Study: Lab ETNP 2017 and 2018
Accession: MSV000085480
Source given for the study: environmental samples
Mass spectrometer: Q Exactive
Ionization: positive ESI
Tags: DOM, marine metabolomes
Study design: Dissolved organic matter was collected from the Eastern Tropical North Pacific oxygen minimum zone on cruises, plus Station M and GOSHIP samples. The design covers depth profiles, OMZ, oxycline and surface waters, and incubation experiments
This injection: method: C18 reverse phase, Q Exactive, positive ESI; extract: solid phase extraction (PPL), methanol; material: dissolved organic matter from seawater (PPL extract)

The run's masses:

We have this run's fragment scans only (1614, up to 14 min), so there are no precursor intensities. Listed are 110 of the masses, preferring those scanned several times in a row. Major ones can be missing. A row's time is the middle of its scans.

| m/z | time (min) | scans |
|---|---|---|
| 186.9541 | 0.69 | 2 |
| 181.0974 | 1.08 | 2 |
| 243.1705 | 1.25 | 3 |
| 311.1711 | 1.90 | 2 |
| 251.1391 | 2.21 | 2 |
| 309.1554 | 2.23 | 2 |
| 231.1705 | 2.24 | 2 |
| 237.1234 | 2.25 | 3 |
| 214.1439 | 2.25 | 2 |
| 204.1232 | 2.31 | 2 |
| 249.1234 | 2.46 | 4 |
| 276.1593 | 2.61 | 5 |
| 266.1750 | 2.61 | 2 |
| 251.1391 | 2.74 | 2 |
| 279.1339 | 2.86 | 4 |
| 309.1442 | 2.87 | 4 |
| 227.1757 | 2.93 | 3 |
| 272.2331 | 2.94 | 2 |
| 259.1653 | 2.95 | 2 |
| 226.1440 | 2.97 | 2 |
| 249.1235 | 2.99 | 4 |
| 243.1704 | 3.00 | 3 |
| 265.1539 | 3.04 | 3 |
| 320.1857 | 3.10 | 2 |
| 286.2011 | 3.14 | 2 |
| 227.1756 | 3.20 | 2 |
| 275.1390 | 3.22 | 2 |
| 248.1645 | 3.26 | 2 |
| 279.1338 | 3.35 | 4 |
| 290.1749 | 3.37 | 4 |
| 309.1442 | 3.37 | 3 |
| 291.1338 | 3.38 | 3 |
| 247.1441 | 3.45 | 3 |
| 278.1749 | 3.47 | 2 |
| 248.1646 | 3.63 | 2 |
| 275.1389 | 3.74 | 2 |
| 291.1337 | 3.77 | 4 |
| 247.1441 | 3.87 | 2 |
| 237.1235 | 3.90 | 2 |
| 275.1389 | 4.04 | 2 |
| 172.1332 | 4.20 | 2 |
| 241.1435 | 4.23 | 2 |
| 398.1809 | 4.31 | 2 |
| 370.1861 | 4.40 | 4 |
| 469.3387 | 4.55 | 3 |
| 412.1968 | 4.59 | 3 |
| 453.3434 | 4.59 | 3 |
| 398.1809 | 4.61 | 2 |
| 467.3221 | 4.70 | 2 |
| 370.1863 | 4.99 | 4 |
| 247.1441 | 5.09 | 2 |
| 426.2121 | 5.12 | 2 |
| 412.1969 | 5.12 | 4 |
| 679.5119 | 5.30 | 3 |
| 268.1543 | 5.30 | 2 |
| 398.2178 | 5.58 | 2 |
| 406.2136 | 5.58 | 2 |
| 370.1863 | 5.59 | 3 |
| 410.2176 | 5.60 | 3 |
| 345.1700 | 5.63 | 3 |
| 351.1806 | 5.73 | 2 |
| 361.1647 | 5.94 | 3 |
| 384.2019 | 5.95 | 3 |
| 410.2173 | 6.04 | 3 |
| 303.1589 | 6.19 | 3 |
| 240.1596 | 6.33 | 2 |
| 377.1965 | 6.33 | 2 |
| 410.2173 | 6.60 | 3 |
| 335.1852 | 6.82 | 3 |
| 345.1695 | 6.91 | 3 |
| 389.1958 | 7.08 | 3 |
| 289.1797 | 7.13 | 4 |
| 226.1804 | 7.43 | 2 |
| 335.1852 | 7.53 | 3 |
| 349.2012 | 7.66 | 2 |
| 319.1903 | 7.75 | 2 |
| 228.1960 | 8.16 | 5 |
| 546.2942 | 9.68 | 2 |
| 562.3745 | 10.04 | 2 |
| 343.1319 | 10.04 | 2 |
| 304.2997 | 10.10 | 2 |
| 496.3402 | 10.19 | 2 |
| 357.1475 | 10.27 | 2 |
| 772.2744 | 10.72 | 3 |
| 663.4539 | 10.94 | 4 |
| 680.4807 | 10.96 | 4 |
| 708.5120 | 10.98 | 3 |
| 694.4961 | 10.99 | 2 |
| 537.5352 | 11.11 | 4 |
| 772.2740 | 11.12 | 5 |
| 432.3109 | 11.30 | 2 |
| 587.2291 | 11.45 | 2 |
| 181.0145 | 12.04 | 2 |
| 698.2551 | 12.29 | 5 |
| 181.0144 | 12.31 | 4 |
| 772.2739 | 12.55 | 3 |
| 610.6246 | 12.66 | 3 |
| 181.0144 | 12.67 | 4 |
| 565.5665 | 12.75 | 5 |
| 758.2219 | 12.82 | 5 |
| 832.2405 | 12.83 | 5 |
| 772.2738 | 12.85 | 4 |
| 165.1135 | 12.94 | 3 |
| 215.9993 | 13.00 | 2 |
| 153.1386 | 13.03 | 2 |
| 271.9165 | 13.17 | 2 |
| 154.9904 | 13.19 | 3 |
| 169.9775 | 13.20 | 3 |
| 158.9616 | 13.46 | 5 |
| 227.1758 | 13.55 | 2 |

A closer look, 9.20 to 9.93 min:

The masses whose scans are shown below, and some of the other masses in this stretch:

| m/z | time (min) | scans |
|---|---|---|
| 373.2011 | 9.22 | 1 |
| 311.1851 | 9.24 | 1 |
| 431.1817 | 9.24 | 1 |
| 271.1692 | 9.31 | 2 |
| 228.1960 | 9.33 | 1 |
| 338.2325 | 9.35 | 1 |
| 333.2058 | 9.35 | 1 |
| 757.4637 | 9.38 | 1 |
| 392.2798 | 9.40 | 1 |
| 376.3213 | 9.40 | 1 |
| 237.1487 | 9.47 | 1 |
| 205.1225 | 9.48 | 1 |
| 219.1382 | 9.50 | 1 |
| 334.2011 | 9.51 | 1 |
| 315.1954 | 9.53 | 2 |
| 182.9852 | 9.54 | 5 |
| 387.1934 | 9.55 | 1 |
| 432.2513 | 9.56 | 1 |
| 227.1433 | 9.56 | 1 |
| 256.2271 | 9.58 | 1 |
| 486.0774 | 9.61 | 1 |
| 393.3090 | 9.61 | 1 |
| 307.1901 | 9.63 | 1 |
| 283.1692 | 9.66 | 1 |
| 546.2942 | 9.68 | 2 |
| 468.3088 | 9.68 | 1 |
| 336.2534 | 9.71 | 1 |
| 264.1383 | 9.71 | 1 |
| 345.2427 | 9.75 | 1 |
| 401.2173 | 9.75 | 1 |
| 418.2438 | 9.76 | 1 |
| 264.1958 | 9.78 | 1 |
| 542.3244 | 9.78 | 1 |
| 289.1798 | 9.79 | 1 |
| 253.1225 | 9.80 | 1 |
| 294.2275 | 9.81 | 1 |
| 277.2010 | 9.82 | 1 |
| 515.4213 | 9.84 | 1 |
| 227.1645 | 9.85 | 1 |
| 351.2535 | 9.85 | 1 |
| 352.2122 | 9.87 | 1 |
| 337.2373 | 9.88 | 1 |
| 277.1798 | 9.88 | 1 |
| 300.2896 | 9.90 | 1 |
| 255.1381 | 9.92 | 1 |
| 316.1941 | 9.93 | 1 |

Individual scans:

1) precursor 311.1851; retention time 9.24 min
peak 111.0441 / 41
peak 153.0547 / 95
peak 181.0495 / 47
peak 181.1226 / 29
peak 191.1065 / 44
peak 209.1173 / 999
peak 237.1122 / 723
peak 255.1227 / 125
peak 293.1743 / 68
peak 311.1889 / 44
C17H27O5+; most likely C17H26O5 as [M+H]+. No structure assigned. Estimated probability 0.83.
Peaks: 111.0441 = C6H7O2+; 153.0547 = C8H9O3+; 181.0495 = C9H9O4+; 191.1065 = C12H15O2+; 209.1173 = C12H17O3+; 237.1122 = C13H17O4+ (loss of C4H10O); 255.1227 = C13H19O5+ (loss of C4H8); 293.1743 = C17H25O4+ (loss of H2O); 311.1889 = C17H27O5+ (precursor)

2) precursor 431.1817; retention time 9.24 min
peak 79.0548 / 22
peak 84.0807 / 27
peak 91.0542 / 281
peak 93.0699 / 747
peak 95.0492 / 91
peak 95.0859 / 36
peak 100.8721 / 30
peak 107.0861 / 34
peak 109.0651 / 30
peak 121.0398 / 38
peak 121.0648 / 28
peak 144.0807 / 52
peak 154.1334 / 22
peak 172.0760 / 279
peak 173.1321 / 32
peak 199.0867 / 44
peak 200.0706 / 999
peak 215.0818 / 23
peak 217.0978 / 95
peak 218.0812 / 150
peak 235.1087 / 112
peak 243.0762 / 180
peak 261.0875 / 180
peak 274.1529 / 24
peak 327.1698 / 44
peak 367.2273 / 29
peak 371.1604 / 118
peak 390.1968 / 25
Losses from the precursor: C2H4O2 to 371.1604. Formula candidates: C22H27N2O7+, score 0.62. The first would be C22H26N2O7 as [M+H]+. If C22H27N2O7+: assigned product ions: 371.1604 C20H23N2O5+, 327.1698 C19H23N2O3+, 261.0875 C13H13N2O4+, 243.0762 C13H11N2O3+, 235.1087 C12H15N2O3+, 218.0812 C12H12NO3+, 217.0978 C12H13N2O2+, 200.0706 C12H10NO2+, 199.0867 C12H11N2O+, 172.0760 C11H10NO+, 144.0807 C10H10N+, 95.0492 C6H7O+, 93.0699 C7H9+, 91.0542 C7H7+.

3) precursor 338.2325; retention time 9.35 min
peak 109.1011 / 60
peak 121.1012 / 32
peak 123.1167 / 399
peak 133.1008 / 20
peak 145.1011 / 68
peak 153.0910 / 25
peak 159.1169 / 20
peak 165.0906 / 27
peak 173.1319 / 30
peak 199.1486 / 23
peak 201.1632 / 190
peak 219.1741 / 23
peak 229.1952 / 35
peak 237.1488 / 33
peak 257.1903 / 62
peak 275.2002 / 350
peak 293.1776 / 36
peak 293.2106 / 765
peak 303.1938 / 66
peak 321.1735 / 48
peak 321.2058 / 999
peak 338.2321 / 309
C19H32NO4+; most likely C19H28O4 as [M+NH4]+. No structure assigned. Estimated probability 0.98.
Peaks: 109.1011 = C8H13+; 123.1167 = C9H15+; 145.1011 = C11H13+; 201.1632 = C15H21+; 257.1903 = C18H25O+; 275.2002 = C18H27O2+ (loss of CH5NO2); 293.2106 = C18H29O3+ (loss of CH3NO); 321.2058 = C19H29O4+ (loss of NH3); 338.2321 = C19H32NO4+ (precursor)

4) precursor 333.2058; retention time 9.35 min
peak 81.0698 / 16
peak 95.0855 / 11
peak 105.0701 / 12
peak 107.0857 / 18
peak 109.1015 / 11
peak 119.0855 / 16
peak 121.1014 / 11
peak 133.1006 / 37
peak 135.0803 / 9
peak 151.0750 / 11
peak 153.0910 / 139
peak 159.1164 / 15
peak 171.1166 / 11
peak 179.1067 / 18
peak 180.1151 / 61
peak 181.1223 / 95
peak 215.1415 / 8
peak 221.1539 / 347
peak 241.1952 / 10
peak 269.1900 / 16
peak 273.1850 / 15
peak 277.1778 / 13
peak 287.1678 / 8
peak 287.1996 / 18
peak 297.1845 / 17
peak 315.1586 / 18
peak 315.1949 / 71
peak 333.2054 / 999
Ion formula C20H29O4+; adduct and structure open. Estimated probability 1.00.
Peaks: 81.0698 = C6H9+; 107.0857 = C8H11+; 119.0855 = C9H11+; 133.1006 = C10H13+; 153.0910 = C9H13O2+; 159.1164 = C12H15+; 179.1067 = C11H15O2+; 180.1151 = C11H16O2+•; 181.1223 = C11H17O2+; 221.1539 = C14H21O2+; 269.1900 = C19H25O+ (loss of CH2O2 + H2O); 273.1850 = C18H25O2+ (loss of C2H4O2); 287.1996 = C19H27O2+ (loss of CH2O2); 297.1845 = C20H25O2+ (loss of 2 H2O); 315.1949 = C20H27O3+ (loss of H2O); 333.2054 = C20H29O4+ (precursor)

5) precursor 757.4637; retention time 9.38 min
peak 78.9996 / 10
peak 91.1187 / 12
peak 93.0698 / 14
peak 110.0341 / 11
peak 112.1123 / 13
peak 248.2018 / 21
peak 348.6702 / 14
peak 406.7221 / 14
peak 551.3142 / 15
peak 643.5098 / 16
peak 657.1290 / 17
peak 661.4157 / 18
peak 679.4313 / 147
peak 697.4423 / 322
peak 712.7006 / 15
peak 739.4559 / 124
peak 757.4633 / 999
C42H65N2O10+; most likely C42H64N2O10 as [M+H]+. No structure assigned. Estimated probability 0.73.
Candidates for C42H64N2O10 [M+H]+, with the chance of each: CNCCNCC1(O)C2OC(=O)C=C2C2C(CC3(O)C2(C)CCC2C3(O)CC3CC(C(C)C4CCCC4)CCC4C(O)CCC2(C=O)C34OC(C)=O)C1O (in silico), p=5%; CNCCNCC1(O)C2OC(=O)C=C2C2C(CC3(OC(C)=O)C2(C)CCC2C3(O)CC3CC(C(C)C4CCCC4)CCC4C(O)CCC2(C=O)C34O)C1O (in silico), p=3%; CNCCNCC1(O)C2OC(=O)C=C2C2C(CC3(O)C2(C)CCC2C3(O)CC3CC(C(C)C4CCCC4)CCC4C(OC(C)=O)CCC2(C=O)C34O)C1O (in silico), p=3%; something else, p=89%
Peaks: 93.0698 = C7H9+; 248.2018 = C16H26NO+; 679.4313 = C40H59N2O7+ (loss of C2H6O3); 697.4423 = C40H61N2O8+ (loss of C2H4O2); 739.4559 = C42H63N2O9+ (loss of H2O); 757.4633 = C42H65N2O10+ (precursor)

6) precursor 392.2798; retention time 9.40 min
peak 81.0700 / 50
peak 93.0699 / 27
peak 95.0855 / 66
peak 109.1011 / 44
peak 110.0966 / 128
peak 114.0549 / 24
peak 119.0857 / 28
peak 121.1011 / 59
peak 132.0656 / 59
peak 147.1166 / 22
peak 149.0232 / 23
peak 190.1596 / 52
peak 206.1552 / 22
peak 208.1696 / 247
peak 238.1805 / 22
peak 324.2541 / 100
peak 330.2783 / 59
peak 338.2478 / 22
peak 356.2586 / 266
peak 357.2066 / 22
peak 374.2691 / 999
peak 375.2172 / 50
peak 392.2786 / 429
Ion formula C23H38NO4+; adduct and structure open. Estimated probability 1.00.
Peaks: 81.0700 = C6H9+; 95.0855 = C7H11+; 109.1011 = C8H13+; 110.0966 = C7H12N+; 121.1011 = C9H13+; 132.0656 = C5H10NO3+; 190.1596 = C13H20N+; 208.1696 = C13H22NO+; 324.2541 = C19H34NO3+ (loss of C4H4O); 330.2783 = C22H36NO+ (loss of CH2O3); 356.2586 = C23H34NO2+ (loss of 2 H2O); 374.2691 = C23H36NO3+ (loss of H2O); 392.2786 = C23H38NO4+ (precursor)

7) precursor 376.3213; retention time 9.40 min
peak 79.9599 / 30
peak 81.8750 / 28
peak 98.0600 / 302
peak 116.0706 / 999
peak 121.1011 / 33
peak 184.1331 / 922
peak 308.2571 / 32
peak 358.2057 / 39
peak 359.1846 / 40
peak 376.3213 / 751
C24H42NO2+; most likely C24H41NO2 as [M+H]+. No structure assigned. Estimated probability 0.74.
Peaks: 98.0600 = C5H8NO+; 116.0706 = C5H10NO2+; 184.1331 = C10H18NO2+; 376.3213 = C24H42NO2+ (precursor)

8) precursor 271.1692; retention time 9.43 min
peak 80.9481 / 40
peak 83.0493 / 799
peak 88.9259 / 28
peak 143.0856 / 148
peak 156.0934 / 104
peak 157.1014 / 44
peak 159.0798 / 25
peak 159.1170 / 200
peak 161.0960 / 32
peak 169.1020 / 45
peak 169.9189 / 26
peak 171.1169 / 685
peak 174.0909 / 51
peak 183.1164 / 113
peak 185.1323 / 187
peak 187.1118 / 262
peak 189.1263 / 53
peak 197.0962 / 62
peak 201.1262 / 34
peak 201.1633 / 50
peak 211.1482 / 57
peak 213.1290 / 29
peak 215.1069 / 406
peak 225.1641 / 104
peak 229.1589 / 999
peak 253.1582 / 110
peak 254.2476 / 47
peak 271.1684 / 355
Ion formula C18H23O2+; adduct and structure open. Estimated probability 1.00.
Peaks: 83.0493 = C5H7O+; 143.0856 = C11H11+; 156.0934 = C12H12+•; 157.1014 = C12H13+; 159.1170 = C12H15+; 169.1020 = C13H13+; 171.1169 = C13H15+; 183.1164 = C14H15+ (loss of C4H8O2); 185.1323 = C14H17+ (loss of C4H6O2); 187.1118 = C13H15O+ (loss of C5H8O); 197.0962 = C14H13O+ (loss of C4H10O); 201.1633 = C15H21+ (loss of C3H2O2); 211.1482 = C16H19+ (loss of C2H4O2); 215.1069 = C14H15O2+ (loss of C4H8); 225.1641 = C17H21+ (loss of CH2O2); 229.1589 = C16H21O+ (loss of C2H2O); 253.1582 = C18H21O+ (loss of H2O); 271.1684 = C18H23O2+ (precursor)

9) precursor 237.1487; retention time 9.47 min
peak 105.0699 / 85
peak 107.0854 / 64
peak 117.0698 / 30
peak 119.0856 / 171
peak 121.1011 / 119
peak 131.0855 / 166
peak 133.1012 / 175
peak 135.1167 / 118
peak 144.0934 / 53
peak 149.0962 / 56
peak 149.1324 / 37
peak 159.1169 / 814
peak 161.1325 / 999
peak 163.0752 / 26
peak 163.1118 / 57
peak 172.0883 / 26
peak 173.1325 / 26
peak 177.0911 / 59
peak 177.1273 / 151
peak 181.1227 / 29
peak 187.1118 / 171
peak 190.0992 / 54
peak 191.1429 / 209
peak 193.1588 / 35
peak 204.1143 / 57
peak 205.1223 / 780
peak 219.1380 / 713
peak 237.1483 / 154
C14H21O3+; most likely C14H20O3 as [M+H]+. No structure assigned. Estimated probability 0.90.
Peaks: 105.0699 = C8H9+; 107.0854 = C8H11+; 119.0856 = C9H11+; 121.1011 = C9H13+; 131.0855 = C10H11+; 133.1012 = C10H13+; 135.1167 = C10H15+; 149.0962 = C10H13O+ (loss of C4H8O2); 159.1169 = C12H15+ (loss of C2H6O3); 161.1325 = C12H17+ (loss of C2H4O3); 163.1118 = C11H15O+ (loss of C3H6O2); 177.0911 = C11H13O2+ (loss of C3H8O); 177.1273 = C12H17O+ (loss of C2H4O2); 187.1118 = C13H15O+; 191.1429 = C13H19O+ (loss of CH2O2); 205.1223 = C13H17O2+ (loss of CH4O); 219.1380 = C14H19O2+ (loss of H2O); 237.1483 = C14H21O3+ (precursor)

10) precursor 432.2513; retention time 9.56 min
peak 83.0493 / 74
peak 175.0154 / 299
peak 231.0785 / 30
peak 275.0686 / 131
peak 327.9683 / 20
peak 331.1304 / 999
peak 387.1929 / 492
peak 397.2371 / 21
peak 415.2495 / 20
Losses from the precursor: C2H7N to 387.1929. Fragments with one fitting formula: 83.0493 C5H7O+. Formula candidates: C21H39NO6P+, score 0.42.

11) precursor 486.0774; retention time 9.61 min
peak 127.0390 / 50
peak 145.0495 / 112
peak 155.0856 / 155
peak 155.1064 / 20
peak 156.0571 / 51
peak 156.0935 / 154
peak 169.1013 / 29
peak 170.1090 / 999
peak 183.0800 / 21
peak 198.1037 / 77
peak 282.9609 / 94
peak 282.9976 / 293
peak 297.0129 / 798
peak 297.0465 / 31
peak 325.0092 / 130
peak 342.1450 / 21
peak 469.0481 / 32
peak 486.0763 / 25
Losses from the precursor: C8H13NO5 to 282.9976. Fragments with one fitting formula: 155.0856 C12H11+, 145.0495 C6H9O4+, 127.0390 C6H7O3+.

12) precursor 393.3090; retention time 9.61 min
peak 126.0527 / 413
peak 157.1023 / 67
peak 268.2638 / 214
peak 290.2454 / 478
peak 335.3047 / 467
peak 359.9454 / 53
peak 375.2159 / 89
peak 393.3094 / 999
Likely Myristamidopropyl betaine, CCCCCCCCCCCCCC(=O)NCCC[N+](C)(C)CC(=O)[O-] or a close isomer (C21H42N2O3, [M+Na]+). Estimated probability 0.74. Likely class: Carboxylic acids and derivatives.
Peaks: 126.0527 = C4H9NNaO2+; 268.2638 = C17H34NO+; 290.2454 = C17H33NNaO+; 335.3047 = C21H39N2O+; 393.3094 = C21H42N2NaO3+ (precursor)

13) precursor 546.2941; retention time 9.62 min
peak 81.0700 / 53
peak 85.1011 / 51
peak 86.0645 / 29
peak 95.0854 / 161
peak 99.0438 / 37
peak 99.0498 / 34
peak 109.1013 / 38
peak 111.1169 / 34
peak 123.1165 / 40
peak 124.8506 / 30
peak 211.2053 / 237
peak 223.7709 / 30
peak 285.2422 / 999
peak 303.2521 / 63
A weak lead: SQMG 14:0, C23H44O11S, [M+NH4]+. Estimated probability 0.65.
Peaks: 81.0700 = C6H9+; 85.1011 = C6H13+; 95.0854 = C7H11+; 211.2053 = C14H27O+; 285.2422 = C17H33O3+; 303.2521 = C17H35O4+

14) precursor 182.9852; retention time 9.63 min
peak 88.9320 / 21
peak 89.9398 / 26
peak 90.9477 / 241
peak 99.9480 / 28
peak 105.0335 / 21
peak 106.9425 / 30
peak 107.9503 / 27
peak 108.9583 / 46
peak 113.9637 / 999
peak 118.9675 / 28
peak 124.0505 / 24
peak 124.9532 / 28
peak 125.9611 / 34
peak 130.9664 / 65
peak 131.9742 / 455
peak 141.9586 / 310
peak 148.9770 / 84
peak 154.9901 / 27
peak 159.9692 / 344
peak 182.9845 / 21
Probably not a sample metabolite as such: iron adduct ion, FeC5H7N2O2+. Estimated probability 0.91.

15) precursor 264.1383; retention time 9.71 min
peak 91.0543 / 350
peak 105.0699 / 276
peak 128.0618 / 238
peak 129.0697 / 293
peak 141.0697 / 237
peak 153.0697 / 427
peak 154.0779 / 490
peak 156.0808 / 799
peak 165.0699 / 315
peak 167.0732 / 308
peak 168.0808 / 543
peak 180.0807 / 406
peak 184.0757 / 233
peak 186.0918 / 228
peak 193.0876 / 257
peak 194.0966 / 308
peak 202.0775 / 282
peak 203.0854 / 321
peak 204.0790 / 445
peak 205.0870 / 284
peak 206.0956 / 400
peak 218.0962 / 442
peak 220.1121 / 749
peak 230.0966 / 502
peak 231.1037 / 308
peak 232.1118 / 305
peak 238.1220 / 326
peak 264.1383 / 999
Level 4: C18H18NO+.
Peaks: 91.0543 = C7H7+; 105.0699 = C8H9+; 128.0618 = C10H8+•; 129.0697 = C10H9+; 141.0697 = C11H9+; 153.0697 = C12H9+; 154.0779 = C12H10+•; 156.0808 = C11H10N+; 165.0699 = C13H9+ (loss of C5H9NO); 167.0732 = C12H9N+•; 168.0808 = C12H10N+ (loss of C6H8O); 180.0807 = C13H10N+ (loss of C5H8O); 184.0757 = C12H10NO+ (loss of C6H8); 186.0918 = C12H12NO+ (loss of C6H6); 194.0966 = C14H12N+ (loss of C4H6O); 202.0775 = C16H10+•; 203.0854 = C16H11+ (loss of C2H7NO); 206.0956 = C15H12N+ (loss of C3H6O); 218.0962 = C16H12N+ (loss of C2H6O); 220.1121 = C16H14N+ (loss of C2H4O); 230.0966 = C17H12N+; 231.1037 = C17H13N+•; 232.1118 = C17H14N+ (loss of CH4O); 238.1220 = C16H16NO+ (loss of C2H2); 264.1383 = C18H18NO+ (precursor)

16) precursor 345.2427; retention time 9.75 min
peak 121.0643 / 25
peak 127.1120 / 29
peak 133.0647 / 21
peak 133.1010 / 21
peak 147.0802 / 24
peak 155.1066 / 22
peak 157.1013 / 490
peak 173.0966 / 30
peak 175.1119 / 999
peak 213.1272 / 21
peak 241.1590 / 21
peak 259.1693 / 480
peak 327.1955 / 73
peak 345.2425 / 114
Ion formula C22H33O3+; adduct and structure open. Estimated probability 0.98.
Peaks: 157.1013 = C12H13+; 175.1119 = C12H15O+; 259.1693 = C17H23O2+ (loss of C5H10O); 345.2425 = C22H33O3+ (precursor)

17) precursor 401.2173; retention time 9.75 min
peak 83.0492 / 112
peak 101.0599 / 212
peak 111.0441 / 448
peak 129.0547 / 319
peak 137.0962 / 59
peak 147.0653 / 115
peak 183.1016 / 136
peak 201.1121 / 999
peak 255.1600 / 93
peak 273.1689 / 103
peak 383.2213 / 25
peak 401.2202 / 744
Possibly a dimer of the ion at 201.1121. Formula candidates: C20H33O8+, score 0.86. The first would be C20H32O8 as [M+H]+. If C20H33O8+: fragment formulas: 273.1689 C14H25O5+, 255.1600 C14H23O4+, 201.1121 C10H17O4+, 183.1016 C10H15O3+, 147.0653 C6H11O4+, 137.0962 C9H13O+, 129.0547 C6H9O3+, 111.0441 C6H7O2+, 101.0599 C5H9O2+, 83.0492 C5H7O+.

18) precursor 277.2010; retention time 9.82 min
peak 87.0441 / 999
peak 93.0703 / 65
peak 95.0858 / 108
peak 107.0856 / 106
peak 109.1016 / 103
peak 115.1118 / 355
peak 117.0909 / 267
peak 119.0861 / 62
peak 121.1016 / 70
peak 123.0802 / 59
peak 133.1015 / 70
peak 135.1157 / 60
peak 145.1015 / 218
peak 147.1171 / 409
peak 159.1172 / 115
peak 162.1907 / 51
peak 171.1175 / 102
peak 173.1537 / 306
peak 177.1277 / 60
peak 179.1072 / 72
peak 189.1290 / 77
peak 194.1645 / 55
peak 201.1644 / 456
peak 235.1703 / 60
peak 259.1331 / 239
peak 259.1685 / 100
C14H29O5+; most likely C14H28O5 as [M+H]+. No structure assigned. Estimated probability 0.89.
Peaks: 87.0441 = C4H7O2+; 93.0703 = C7H9+; 95.0858 = C7H11+; 107.0856 = C8H11+; 109.1016 = C8H13+; 115.1118 = C7H15O+; 117.0909 = C6H13O2+; 119.0861 = C9H11+; 121.1016 = C9H13+; 123.0802 = C8H11O+; 133.1015 = C10H13+; 145.1015 = C11H13+; 147.1171 = C11H15+; 159.1172 = C12H15+; 173.1537 = C10H21O2+; 177.1277 = C12H17O+; 179.1072 = C11H15O2+

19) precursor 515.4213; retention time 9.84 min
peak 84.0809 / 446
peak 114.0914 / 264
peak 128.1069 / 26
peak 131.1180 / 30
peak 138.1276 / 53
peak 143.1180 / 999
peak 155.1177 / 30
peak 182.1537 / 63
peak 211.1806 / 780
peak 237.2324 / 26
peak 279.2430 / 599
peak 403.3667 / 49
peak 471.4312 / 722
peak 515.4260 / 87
C32H55N2O3+; most likely C32H54N2O3 as [M+H]+. No structure assigned. Estimated probability 0.87. Likely class: Prenol lipids.
Peaks: 84.0809 = C5H10N+; 114.0914 = C6H12NO+; 138.1276 = C9H16N+; 143.1180 = C7H15N2O+; 182.1537 = C11H20NO+; 211.1806 = C12H23N2O+; 279.2430 = C17H31N2O+; 403.3667 = C26H47N2O+; 471.4312 = C31H55N2O+ (loss of CO2); 515.4260 = C32H55N2O3+ (precursor)

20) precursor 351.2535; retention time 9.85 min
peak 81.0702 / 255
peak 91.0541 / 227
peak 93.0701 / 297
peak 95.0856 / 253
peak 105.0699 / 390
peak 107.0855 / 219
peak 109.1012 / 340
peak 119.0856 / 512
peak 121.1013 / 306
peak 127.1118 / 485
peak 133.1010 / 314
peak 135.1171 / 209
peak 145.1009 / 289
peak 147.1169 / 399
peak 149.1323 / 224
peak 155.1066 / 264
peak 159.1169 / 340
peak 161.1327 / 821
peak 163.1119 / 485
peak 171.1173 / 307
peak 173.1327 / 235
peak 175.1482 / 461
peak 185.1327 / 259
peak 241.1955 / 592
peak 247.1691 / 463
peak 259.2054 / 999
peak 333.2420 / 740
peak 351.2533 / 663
Probably MG 18:4, C21H34O4, as [M+H]+. Estimated probability 0.70.
Peaks: 81.0702 = C6H9+; 91.0541 = C7H7+; 93.0701 = C7H9+; 95.0856 = C7H11+; 105.0699 = C8H9+; 107.0855 = C8H11+; 109.1012 = C8H13+; 119.0856 = C9H11+; 121.1013 = C9H13+; 127.1118 = C8H15O+; 133.1010 = C10H13+; 135.1171 = C10H15+; 145.1009 = C11H13+; 147.1169 = C11H15+; 149.1323 = C11H17+; 155.1066 = C9H15O2+; 159.1169 = C12H15+; 161.1327 = C12H17+; 163.1119 = C11H15O+; 171.1173 = C13H15+; 173.1327 = C13H17+; 175.1482 = C13H19+; 185.1327 = C14H17+; 241.1955 = C18H25+; 247.1691 = C16H23O2+; 259.2054 = C18H27O+ (loss of C3H8O3); 333.2420 = C21H33O3+ (loss of H2O); 351.2533 = C21H35O4+ (precursor)

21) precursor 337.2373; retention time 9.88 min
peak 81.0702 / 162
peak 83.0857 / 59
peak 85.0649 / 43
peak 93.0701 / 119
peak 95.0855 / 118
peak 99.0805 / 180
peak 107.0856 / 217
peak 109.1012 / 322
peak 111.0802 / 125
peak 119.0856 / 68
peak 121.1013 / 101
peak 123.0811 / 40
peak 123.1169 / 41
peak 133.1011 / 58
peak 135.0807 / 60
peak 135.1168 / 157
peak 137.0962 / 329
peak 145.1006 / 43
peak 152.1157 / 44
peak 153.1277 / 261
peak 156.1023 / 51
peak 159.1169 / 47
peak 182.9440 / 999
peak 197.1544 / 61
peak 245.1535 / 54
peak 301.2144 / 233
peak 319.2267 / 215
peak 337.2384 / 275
Tentative composition C20H33O4+. Estimated probability 0.80.
Peaks: 81.0702 = C6H9+; 83.0857 = C6H11+; 85.0649 = C5H9O+; 93.0701 = C7H9+; 95.0855 = C7H11+; 99.0805 = C6H11O+; 107.0856 = C8H11+; 109.1012 = C8H13+; 111.0802 = C7H11O+; 119.0856 = C9H11+; 121.1013 = C9H13+; 123.1169 = C9H15+; 133.1011 = C10H13+; 135.0807 = C9H11O+; 135.1168 = C10H15+; 137.0962 = C9H13O+; 145.1006 = C11H13+; 153.1277 = C10H17O+; 159.1169 = C12H15+; 197.1544 = C12H21O2+; 319.2267 = C20H31O3+ (loss of H2O); 337.2384 = C20H33O4+ (precursor)

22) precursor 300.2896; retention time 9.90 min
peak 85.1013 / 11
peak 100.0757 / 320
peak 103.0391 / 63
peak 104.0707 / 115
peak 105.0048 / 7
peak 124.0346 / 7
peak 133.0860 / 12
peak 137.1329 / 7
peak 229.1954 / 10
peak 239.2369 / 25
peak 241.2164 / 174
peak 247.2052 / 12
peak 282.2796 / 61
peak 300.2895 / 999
Probably SPB 18:1;O2, C18H37NO2, as [M+H]+. Estimated probability 0.80.
Peaks: 100.0757 = C5H10NO+; 104.0707 = C4H10NO2+; 239.2369 = C16H31O+ (loss of C2H7NO); 241.2164 = C15H29O2+ (loss of C3H9N); 282.2796 = C18H36NO+ (loss of H2O); 300.2895 = C18H38NO2+ (precursor)

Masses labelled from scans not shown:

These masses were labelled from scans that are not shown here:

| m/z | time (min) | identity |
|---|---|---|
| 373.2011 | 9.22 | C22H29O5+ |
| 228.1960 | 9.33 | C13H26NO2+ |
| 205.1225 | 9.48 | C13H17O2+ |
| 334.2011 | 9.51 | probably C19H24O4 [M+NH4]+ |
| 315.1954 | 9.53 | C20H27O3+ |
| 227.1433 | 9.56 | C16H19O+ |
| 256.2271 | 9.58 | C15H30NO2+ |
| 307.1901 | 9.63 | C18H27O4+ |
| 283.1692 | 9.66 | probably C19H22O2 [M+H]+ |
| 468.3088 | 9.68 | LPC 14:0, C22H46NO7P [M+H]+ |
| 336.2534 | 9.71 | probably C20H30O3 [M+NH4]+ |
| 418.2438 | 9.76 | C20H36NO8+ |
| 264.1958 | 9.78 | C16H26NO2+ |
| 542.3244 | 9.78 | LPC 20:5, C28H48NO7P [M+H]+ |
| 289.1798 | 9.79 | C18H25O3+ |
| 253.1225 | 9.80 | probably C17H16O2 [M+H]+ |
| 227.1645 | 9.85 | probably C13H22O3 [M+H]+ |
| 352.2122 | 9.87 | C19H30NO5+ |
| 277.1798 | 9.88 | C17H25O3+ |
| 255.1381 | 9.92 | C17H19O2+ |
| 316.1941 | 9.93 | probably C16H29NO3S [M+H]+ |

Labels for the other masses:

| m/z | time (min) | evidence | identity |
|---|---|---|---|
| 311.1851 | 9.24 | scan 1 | probably C17H26O5 [M+H]+ |
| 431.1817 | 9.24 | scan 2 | unlabelled |
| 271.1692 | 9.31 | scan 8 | C18H23O2+ |
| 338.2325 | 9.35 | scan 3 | probably C19H28O4 [M+NH4]+ |
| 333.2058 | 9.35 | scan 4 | C20H29O4+ |
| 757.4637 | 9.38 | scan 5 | probably C42H64N2O10 [M+H]+ |
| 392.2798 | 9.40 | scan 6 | C23H38NO4+ |
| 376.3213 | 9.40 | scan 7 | probably C24H41NO2 [M+H]+ |
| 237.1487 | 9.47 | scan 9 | probably C14H20O3 [M+H]+ |
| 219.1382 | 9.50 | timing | probably [M+H-H2O]+ of the molecule that gives 237.1487 (C14H20O3) |
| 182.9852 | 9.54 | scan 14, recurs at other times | probably an iron adduct ion (perhaps background, or a peak's tail) |
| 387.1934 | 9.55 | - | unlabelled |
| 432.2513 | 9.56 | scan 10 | unlabelled |
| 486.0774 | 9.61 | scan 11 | unlabelled |
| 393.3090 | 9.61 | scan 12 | likely Myristamidopropyl betaine or an isomer, C21H42N2O3 [M+Na]+, usually a lab contaminant |
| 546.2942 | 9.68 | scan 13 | tentatively SQMG 14:0, C23H44O11S [M+NH4]+ |
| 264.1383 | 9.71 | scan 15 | C18H18NO+ |
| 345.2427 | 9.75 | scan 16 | C22H33O3+ |
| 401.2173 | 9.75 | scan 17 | unlabelled |
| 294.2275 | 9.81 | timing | probably [M+NH4]+ of the molecule that gives 277.2010 (C14H28O5) |
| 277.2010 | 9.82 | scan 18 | probably C14H28O5 [M+H]+ |
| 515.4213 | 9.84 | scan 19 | probably C32H54N2O3 [M+H]+ |
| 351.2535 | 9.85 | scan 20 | likely MG 18:4, C21H34O4 [M+H]+ |
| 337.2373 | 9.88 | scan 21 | tentatively C20H33O4+ |
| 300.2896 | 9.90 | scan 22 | likely SPB 18:1;O2, C18H37NO2 [M+H]+ |

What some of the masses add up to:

- At 9.47 min, 2 masses probably come from one molecule, C14H20O3: 237.1487 [M+H]+ and 219.1382 [M+H-H2O]+.
- At 9.82 min, 2 masses probably come from one molecule, C14H28O5: 277.2010 [M+H]+ and 294.2275 [M+NH4]+.